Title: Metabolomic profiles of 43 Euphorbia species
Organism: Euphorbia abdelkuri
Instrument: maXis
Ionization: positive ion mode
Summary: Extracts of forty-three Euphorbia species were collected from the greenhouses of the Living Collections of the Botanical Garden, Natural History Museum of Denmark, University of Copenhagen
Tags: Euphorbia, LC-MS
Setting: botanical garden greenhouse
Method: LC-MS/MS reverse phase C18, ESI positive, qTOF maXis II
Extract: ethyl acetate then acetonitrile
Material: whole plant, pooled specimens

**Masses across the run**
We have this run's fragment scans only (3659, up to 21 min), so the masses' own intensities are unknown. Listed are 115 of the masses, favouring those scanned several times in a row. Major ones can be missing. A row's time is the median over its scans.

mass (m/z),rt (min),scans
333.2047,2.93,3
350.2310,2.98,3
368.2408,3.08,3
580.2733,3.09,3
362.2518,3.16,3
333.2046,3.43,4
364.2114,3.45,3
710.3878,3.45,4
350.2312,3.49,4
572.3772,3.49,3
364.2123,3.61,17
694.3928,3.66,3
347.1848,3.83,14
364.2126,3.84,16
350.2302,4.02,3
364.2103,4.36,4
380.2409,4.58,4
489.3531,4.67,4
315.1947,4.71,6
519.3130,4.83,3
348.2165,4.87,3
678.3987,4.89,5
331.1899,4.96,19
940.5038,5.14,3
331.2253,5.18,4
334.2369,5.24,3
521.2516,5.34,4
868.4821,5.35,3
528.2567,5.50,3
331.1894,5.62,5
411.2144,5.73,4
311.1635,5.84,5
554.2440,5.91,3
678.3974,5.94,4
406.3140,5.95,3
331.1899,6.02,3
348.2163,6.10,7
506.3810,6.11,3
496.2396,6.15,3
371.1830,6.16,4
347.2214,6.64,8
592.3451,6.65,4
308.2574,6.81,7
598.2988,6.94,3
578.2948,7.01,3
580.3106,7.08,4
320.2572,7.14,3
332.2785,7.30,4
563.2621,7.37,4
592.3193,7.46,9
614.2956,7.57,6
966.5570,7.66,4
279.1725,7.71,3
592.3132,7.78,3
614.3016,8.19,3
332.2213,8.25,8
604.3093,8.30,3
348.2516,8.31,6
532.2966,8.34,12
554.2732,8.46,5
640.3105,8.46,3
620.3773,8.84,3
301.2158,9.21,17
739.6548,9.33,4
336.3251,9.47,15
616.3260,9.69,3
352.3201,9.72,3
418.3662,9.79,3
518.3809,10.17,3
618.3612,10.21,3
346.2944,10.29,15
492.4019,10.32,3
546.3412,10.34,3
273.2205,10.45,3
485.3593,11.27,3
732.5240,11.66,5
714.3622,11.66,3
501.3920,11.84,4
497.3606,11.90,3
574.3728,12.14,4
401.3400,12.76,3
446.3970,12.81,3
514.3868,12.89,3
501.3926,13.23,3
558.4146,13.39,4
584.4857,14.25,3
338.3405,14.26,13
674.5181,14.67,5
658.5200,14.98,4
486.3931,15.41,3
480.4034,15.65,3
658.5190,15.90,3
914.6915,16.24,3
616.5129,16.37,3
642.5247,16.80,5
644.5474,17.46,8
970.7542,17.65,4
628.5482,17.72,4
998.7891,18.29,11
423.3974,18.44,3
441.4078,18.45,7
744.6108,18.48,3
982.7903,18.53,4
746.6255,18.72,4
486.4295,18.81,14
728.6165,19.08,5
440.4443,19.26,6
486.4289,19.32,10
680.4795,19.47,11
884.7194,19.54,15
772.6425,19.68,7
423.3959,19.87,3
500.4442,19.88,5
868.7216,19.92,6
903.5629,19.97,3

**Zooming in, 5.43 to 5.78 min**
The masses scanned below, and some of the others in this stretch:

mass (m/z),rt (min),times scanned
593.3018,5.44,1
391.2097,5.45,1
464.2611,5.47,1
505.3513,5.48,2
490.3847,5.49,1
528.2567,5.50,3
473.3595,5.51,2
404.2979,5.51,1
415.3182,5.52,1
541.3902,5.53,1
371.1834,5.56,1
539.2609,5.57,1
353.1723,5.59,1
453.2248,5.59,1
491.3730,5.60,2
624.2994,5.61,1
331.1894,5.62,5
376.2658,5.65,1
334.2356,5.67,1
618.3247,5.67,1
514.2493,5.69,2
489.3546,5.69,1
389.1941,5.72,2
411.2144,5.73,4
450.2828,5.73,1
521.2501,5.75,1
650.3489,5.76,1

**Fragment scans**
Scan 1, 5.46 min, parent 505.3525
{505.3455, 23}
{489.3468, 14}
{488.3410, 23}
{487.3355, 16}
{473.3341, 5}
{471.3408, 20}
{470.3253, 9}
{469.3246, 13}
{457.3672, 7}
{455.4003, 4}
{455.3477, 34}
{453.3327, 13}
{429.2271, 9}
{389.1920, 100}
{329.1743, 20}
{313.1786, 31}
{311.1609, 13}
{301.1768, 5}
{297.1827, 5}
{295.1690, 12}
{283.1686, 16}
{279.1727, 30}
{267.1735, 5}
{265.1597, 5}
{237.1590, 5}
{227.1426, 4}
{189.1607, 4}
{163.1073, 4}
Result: Ion formula probably C30H49O6+. This scan alone may not settle the call. Some main peaks are unassigned, so the spectrum may be mixed.

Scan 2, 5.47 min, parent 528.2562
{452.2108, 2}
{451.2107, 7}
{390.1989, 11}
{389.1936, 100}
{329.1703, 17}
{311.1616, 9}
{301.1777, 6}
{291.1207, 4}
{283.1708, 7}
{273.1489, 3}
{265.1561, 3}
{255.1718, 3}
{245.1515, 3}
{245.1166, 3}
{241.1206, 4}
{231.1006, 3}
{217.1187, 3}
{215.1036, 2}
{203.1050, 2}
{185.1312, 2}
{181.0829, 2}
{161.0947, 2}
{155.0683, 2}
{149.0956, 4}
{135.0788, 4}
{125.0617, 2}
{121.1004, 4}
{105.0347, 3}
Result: Likely formula C29H34O8 ([M+NH4]+, ion C29H38NO8+). Estimated probability 0.97.
Peak assignments: 149.0956: C10H13O+ | 301.1777: C19H25O3+ | 311.1616: C20H23O3+ | 389.1936: C22H29O6+ (loss of C7H9NO2)

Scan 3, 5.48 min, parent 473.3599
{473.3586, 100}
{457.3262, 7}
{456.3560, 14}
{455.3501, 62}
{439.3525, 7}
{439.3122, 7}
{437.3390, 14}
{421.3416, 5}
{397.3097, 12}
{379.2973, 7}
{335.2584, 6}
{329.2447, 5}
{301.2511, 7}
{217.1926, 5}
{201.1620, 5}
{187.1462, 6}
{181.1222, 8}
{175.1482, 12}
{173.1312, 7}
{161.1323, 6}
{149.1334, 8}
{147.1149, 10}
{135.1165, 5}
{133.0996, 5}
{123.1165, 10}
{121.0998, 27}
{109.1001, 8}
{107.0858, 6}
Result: Likely formula C30H48O4 ([M+H]+, ion C30H49O4+). Estimated probability 0.83.
Peak assignments: 107.0858: C8H11+ | 109.1001: C8H13+ | 123.1165: C9H15+ | 133.0996: C10H13+ | 135.1165: C10H15+ | 147.1149: C11H15+ | 161.1323: C12H17+ | 173.1312: C13H17+ | 187.1462: C14H19+ | 201.1620: C15H21+ | 217.1926: C16H25+ | 301.2511: C21H33O+ (loss of C9H16O3) | 329.2447: C22H33O2+ (loss of C8H16O2) | 379.2973: C27H39O+ | 437.3390: C30H45O2+ (loss of 2 H2O) | 455.3501: C30H47O3+ (loss of H2O) | 457.3262: C29H45O4+ (loss of CH4) | 473.3586: precursor

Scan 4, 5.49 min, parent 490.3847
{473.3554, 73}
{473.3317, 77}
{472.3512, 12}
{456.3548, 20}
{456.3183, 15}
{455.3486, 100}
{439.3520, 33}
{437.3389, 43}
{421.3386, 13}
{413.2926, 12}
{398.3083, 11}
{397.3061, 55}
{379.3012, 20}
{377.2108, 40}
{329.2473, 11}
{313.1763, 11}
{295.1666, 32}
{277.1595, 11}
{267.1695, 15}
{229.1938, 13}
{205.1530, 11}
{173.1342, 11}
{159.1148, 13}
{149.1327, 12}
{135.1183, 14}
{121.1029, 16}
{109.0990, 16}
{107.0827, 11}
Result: Losses from the precursor: H2O + NH3 to 455.3486.

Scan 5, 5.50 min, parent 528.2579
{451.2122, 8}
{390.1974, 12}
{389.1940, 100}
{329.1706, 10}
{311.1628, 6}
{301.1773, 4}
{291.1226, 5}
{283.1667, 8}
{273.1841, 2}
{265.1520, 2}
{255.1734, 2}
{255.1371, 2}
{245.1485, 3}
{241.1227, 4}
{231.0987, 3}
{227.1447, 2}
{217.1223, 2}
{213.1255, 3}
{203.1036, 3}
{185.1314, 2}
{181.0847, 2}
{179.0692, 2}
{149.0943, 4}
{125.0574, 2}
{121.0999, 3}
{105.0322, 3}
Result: Likely formula C29H34O8 ([M+NH4]+, ion C29H38NO8+). Estimated probability 0.98.
Peak assignments: 149.0943: C10H13O+ | 283.1667: C19H23O2+ | 301.1773: C19H25O3+ | 311.1628: C20H23O3+ | 389.1940: C22H29O6+ (loss of C7H9NO2)

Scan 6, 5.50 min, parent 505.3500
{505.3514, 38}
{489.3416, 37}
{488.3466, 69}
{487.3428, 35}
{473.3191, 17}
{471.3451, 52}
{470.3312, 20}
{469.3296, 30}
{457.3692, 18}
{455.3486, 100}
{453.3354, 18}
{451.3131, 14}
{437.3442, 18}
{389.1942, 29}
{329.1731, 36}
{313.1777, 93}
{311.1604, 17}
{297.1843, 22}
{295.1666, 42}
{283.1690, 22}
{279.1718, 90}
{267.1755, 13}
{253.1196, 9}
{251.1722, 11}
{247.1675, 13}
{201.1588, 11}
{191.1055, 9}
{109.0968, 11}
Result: Ion formula probably C30H49O6+. This scan alone may not settle the call. Some main peaks are unassigned, so the spectrum may be mixed.

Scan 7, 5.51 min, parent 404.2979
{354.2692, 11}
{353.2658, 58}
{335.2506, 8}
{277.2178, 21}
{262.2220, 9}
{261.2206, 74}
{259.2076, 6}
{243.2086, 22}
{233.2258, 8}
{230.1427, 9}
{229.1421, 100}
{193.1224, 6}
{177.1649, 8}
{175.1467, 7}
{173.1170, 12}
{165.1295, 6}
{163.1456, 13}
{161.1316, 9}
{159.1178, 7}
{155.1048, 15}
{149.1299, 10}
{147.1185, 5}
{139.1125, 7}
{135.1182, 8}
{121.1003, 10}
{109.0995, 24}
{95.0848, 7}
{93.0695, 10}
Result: Ranked ion formulas (unconfirmed): C21H42NO6+, score 0.48. Fragments with one fitting formula: 161.1316 C12H17+, 95.0848 C7H11+, 93.0695 C7H9+.

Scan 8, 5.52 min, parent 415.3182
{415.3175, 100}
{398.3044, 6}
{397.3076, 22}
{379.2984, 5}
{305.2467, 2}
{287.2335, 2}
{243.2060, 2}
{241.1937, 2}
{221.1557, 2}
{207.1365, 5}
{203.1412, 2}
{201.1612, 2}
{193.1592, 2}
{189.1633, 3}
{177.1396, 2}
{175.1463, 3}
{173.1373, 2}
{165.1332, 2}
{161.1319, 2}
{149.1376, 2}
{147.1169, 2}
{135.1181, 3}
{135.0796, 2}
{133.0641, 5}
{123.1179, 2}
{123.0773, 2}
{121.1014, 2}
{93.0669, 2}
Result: Composition C27H43O3+; not identified further. Estimated probability 0.99.
Peak assignments: 133.0641: C9H9O+ | 135.0796: C9H11O+ | 161.1319: C12H17+ | 175.1463: C13H19+ | 189.1633: C14H21+ | 203.1412: C14H19O+ | 207.1365: C13H19O2+ | 241.1937: C18H25+ (loss of C9H18O3) | 305.2467: C20H33O2+ (loss of C7H10O) | 379.2984: C27H39O+ (loss of 2 H2O) | 397.3076: C27H41O2+ (loss of H2O) | 415.3175: precursor

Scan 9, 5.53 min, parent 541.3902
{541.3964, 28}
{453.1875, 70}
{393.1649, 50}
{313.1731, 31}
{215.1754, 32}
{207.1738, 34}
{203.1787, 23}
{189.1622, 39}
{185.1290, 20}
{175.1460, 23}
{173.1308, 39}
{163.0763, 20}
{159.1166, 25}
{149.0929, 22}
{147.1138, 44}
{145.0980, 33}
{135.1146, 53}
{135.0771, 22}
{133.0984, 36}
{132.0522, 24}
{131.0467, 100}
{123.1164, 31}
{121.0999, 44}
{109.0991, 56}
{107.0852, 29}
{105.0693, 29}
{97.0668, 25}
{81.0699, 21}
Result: Fragments with one fitting formula: 173.1308 C13H17+, 123.1164 C9H15+, 107.0852 C8H11+, 105.0693 C8H9+, 81.0699 C6H9+.

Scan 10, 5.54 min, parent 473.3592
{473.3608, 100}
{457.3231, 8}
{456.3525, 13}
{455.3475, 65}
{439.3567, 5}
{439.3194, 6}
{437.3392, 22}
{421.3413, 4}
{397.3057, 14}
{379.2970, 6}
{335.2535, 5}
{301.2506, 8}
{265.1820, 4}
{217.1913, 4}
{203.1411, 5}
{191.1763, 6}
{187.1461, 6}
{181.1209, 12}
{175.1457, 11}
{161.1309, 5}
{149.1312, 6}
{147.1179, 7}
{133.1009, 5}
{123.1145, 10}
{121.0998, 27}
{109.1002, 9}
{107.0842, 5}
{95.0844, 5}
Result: Composition C30H49O4+; not identified further. Estimated probability 1.00.
Peak assignments: 95.0844: C7H11+ | 107.0842: C8H11+ | 109.1002: C8H13+ | 133.1009: C10H13+ | 161.1309: C12H17+ | 181.1209: C11H17O2+ | 187.1461: C14H19+ | 203.1411: C14H19O+ | 301.2506: C21H33O+ (loss of C9H16O3) | 379.2970: C27H39O+ | 397.3057: C27H41O2+ (loss of C3H8O2) | 437.3392: C30H45O2+ (loss of 2 H2O) | 439.3194: C29H43O3+ | 455.3475: C30H47O3+ (loss of H2O) | 473.3608: precursor

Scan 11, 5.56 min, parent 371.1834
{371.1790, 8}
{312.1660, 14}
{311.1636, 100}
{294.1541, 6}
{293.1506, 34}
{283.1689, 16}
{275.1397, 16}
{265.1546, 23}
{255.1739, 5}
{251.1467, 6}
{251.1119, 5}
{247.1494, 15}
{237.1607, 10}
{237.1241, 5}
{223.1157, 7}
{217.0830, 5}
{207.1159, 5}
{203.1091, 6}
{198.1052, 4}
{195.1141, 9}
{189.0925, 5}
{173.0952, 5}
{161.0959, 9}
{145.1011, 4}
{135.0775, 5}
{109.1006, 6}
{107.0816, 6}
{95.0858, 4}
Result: Ion formula probably C22H27O5+. This ion alone may not settle the call.

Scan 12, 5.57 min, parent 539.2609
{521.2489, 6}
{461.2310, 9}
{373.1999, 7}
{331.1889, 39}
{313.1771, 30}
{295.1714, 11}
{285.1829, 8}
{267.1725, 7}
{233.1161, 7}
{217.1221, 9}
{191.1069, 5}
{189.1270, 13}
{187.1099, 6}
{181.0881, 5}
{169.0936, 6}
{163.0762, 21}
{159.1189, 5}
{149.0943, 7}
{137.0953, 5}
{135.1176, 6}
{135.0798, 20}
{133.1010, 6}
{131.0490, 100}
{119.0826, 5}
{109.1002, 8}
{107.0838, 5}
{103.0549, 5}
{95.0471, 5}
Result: Composition C31H39O8+; not identified further. Estimated probability 0.99.
Peak assignments: 107.0838: C8H11+ | 109.1002: C8H13+ | 131.0490: C9H7O+ | 133.1010: C10H13+ | 135.0798: C9H11O+ | 137.0953: C9H13O+ | 149.0943: C10H13O+ | 187.1099: C13H15O+ | 189.1270: C13H17O+ | 233.1161: C14H17O3+ | 267.1725: C19H23O+ | 285.1829: C19H25O2+ | 313.1771: C20H25O3+ | 331.1889: C20H27O4+ | 373.1999: C22H29O5+ (loss of C9H10O3) | 461.2310: C29H33O5+ (loss of C2H6O3) | 521.2489: C31H37O7+ (loss of H2O)

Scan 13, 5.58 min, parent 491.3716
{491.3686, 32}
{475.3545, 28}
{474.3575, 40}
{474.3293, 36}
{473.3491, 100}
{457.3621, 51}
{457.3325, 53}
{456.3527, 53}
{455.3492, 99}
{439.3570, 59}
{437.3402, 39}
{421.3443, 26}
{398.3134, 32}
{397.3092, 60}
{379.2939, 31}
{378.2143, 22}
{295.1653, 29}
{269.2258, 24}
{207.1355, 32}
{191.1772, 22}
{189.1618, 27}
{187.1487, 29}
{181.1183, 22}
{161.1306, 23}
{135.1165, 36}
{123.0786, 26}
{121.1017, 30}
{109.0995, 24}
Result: Losses from the precursor: 2 H2O to 455.3492, 3 H2O to 437.3402. Fragments with one fitting formula: 135.1165 C10H15+.

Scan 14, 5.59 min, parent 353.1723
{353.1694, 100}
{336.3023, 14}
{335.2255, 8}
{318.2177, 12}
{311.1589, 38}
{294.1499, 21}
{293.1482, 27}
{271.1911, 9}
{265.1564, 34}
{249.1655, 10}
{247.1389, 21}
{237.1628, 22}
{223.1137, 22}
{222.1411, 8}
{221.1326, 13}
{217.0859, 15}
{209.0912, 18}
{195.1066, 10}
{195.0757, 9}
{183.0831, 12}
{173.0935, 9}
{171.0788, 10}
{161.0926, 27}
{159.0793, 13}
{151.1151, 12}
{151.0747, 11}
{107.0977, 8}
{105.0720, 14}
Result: Ion formula probably C20H26NaO4+. This ion alone may not settle the call.

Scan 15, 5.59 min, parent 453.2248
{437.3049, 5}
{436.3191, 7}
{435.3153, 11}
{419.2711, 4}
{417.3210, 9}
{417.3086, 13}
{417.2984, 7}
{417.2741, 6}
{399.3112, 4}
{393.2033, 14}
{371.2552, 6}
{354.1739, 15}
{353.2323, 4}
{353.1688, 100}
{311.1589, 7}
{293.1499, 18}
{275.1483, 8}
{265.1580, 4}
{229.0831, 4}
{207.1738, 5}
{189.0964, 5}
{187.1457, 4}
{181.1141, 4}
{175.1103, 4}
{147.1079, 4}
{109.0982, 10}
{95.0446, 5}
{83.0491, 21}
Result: Ion formula probably C27H33O6+. Some main peaks are unassigned, so the spectrum may be mixed.

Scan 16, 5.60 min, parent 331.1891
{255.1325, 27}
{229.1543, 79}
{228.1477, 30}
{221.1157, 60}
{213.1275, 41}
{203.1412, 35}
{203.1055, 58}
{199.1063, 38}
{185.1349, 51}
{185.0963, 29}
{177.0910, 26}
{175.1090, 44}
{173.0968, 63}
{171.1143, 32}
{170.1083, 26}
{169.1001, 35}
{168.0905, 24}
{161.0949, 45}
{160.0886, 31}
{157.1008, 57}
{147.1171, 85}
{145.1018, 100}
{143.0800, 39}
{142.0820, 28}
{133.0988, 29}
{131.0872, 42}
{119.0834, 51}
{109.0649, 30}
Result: Likely formula C20H26O4 ([M+H]+, ion C20H27O4+).

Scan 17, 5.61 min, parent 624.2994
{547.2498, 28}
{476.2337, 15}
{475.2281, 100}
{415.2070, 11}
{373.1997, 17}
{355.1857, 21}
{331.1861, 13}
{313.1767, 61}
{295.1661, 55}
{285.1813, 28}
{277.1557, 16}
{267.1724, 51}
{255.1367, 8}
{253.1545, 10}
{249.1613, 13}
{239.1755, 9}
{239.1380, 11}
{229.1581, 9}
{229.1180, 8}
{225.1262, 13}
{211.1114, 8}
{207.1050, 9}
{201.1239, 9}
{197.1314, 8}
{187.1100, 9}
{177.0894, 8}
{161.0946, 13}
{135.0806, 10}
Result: Likely formula C31H42O12 ([M+NH4]+, ion C31H46NO12+). Estimated probability 0.90. Likely class: Prenol lipids.
Peak assignments: 161.0946: C11H13O+ | 177.0894: C11H13O2+ | 187.1100: C13H15O+ | 197.1314: C15H17+ | 225.1262: C16H17O+ | 229.1581: C16H21O+ | 249.1613: C19H21+ | 255.1367: C17H19O2+ | 267.1724: C19H23O+ | 277.1557: C20H21O+ | 295.1661: C20H23O2+ | 313.1767: C20H25O3+ | 373.1997: C22H29O5+ | 415.2070: C24H31O6+ | 475.2281: C26H35O8+ (loss of C5H11NO4) | 547.2498: C29H39O10+ (loss of C2H7NO2)

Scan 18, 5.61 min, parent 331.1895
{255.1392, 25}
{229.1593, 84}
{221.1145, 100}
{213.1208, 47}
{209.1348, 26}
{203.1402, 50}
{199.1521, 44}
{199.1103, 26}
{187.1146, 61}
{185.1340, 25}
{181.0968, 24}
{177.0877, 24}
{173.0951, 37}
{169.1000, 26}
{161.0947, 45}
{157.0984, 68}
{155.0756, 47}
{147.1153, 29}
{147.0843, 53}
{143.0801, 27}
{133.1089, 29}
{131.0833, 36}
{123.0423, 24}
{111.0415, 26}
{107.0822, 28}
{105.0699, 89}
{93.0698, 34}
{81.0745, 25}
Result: Ion formula probably C20H27O4+. This scan alone may not settle the call. Some main peaks are unassigned, so the spectrum may be mixed.

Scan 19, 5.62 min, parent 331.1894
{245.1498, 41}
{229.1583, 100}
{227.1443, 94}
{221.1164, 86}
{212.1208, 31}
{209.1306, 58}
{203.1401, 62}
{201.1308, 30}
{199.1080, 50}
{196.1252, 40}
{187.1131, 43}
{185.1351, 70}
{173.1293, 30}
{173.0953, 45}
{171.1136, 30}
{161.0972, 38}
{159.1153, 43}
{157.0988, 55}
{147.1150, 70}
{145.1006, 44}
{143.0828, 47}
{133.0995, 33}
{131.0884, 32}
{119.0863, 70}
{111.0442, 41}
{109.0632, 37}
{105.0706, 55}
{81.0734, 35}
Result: Likely formula C20H26O4 ([M+H]+, ion C20H27O4+).

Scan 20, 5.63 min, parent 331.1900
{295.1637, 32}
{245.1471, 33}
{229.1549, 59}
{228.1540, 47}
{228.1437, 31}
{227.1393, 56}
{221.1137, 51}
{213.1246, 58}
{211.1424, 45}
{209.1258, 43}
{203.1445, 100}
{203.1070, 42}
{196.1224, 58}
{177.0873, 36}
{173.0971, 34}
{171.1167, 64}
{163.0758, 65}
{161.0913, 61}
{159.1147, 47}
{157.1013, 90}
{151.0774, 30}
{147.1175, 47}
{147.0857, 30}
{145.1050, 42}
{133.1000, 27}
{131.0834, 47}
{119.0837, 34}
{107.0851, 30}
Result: Ion formula probably C20H27O4+. This scan alone may not settle the call. Some main peaks are unassigned, so the spectrum may be mixed.

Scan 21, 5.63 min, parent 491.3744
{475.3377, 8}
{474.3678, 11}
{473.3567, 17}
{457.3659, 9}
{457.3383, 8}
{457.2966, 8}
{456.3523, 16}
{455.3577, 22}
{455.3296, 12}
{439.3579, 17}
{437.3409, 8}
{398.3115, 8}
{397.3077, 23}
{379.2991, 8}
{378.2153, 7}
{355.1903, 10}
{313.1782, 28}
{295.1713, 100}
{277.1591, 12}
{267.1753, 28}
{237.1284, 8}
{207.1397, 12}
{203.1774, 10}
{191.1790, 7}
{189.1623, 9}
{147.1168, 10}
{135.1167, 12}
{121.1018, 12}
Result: Fragments with one fitting formula: 135.1167 C10H15+.

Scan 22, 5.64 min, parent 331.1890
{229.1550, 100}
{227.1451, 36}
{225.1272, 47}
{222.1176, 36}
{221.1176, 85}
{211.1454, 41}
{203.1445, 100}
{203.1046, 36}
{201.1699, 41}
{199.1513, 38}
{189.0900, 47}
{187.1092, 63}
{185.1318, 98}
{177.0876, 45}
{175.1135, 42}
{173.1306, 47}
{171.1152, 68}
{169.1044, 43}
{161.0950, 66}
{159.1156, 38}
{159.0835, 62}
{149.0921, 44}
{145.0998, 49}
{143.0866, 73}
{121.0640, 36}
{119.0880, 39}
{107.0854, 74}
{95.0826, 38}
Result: Ion formula probably C20H27O4+.

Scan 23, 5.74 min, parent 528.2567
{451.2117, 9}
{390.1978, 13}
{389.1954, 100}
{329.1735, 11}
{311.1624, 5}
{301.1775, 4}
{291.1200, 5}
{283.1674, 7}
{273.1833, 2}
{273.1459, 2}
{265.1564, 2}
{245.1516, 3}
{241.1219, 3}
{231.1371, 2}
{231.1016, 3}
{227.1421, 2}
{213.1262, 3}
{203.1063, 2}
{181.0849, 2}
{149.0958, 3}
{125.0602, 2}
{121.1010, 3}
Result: Composition C29H38NO8+; not identified further. Estimated probability 1.00.
Peak assignments: 283.1674: C19H23O2+ | 291.1200: C16H19O5+ | 301.1775: C19H25O3+ | 311.1624: C20H23O3+ | 329.1735: C20H25O4+ (loss of C9H13NO4) | 389.1954: C25H27NO3+•

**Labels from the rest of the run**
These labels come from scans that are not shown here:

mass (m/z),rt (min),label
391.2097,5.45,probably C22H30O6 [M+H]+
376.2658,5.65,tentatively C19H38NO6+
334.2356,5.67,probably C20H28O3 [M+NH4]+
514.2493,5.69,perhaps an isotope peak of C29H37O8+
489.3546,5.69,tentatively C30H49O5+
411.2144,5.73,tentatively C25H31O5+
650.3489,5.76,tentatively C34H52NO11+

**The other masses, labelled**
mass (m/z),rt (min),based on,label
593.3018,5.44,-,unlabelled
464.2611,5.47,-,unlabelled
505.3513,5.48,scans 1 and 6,tentatively C30H49O6+ (the spectrum may be mixed)
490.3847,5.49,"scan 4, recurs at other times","unlabelled (perhaps background, or a peak's tail)"
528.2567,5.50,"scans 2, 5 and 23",probably C29H34O8 [M+NH4]+
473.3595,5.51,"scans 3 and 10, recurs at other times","probably C30H48O4 [M+H]+ (perhaps background, or a peak's tail)"
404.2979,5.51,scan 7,unlabelled
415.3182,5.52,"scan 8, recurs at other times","C27H43O3+ (perhaps background, or a peak's tail)"
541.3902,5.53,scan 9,unlabelled
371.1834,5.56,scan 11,tentatively C22H27O5+
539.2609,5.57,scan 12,C31H39O8+
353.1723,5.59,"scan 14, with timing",probably [M+Na]+ of the molecule that gives 331.1894 (C20H26O4)
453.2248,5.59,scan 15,tentatively C27H33O6+ (the spectrum may be mixed)
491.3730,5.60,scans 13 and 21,unlabelled
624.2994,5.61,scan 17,probably C31H42O12 [M+NH4]+
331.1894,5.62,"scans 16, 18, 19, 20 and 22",probably C20H26O4 [M+H]+
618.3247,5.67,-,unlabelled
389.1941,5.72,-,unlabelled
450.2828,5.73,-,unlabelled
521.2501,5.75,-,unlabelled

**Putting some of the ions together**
- At 5.62 min, 2 masses probably come from one molecule, C20H26O4: 331.1894 [M+H]+ and 353.1723 [M+Na]+.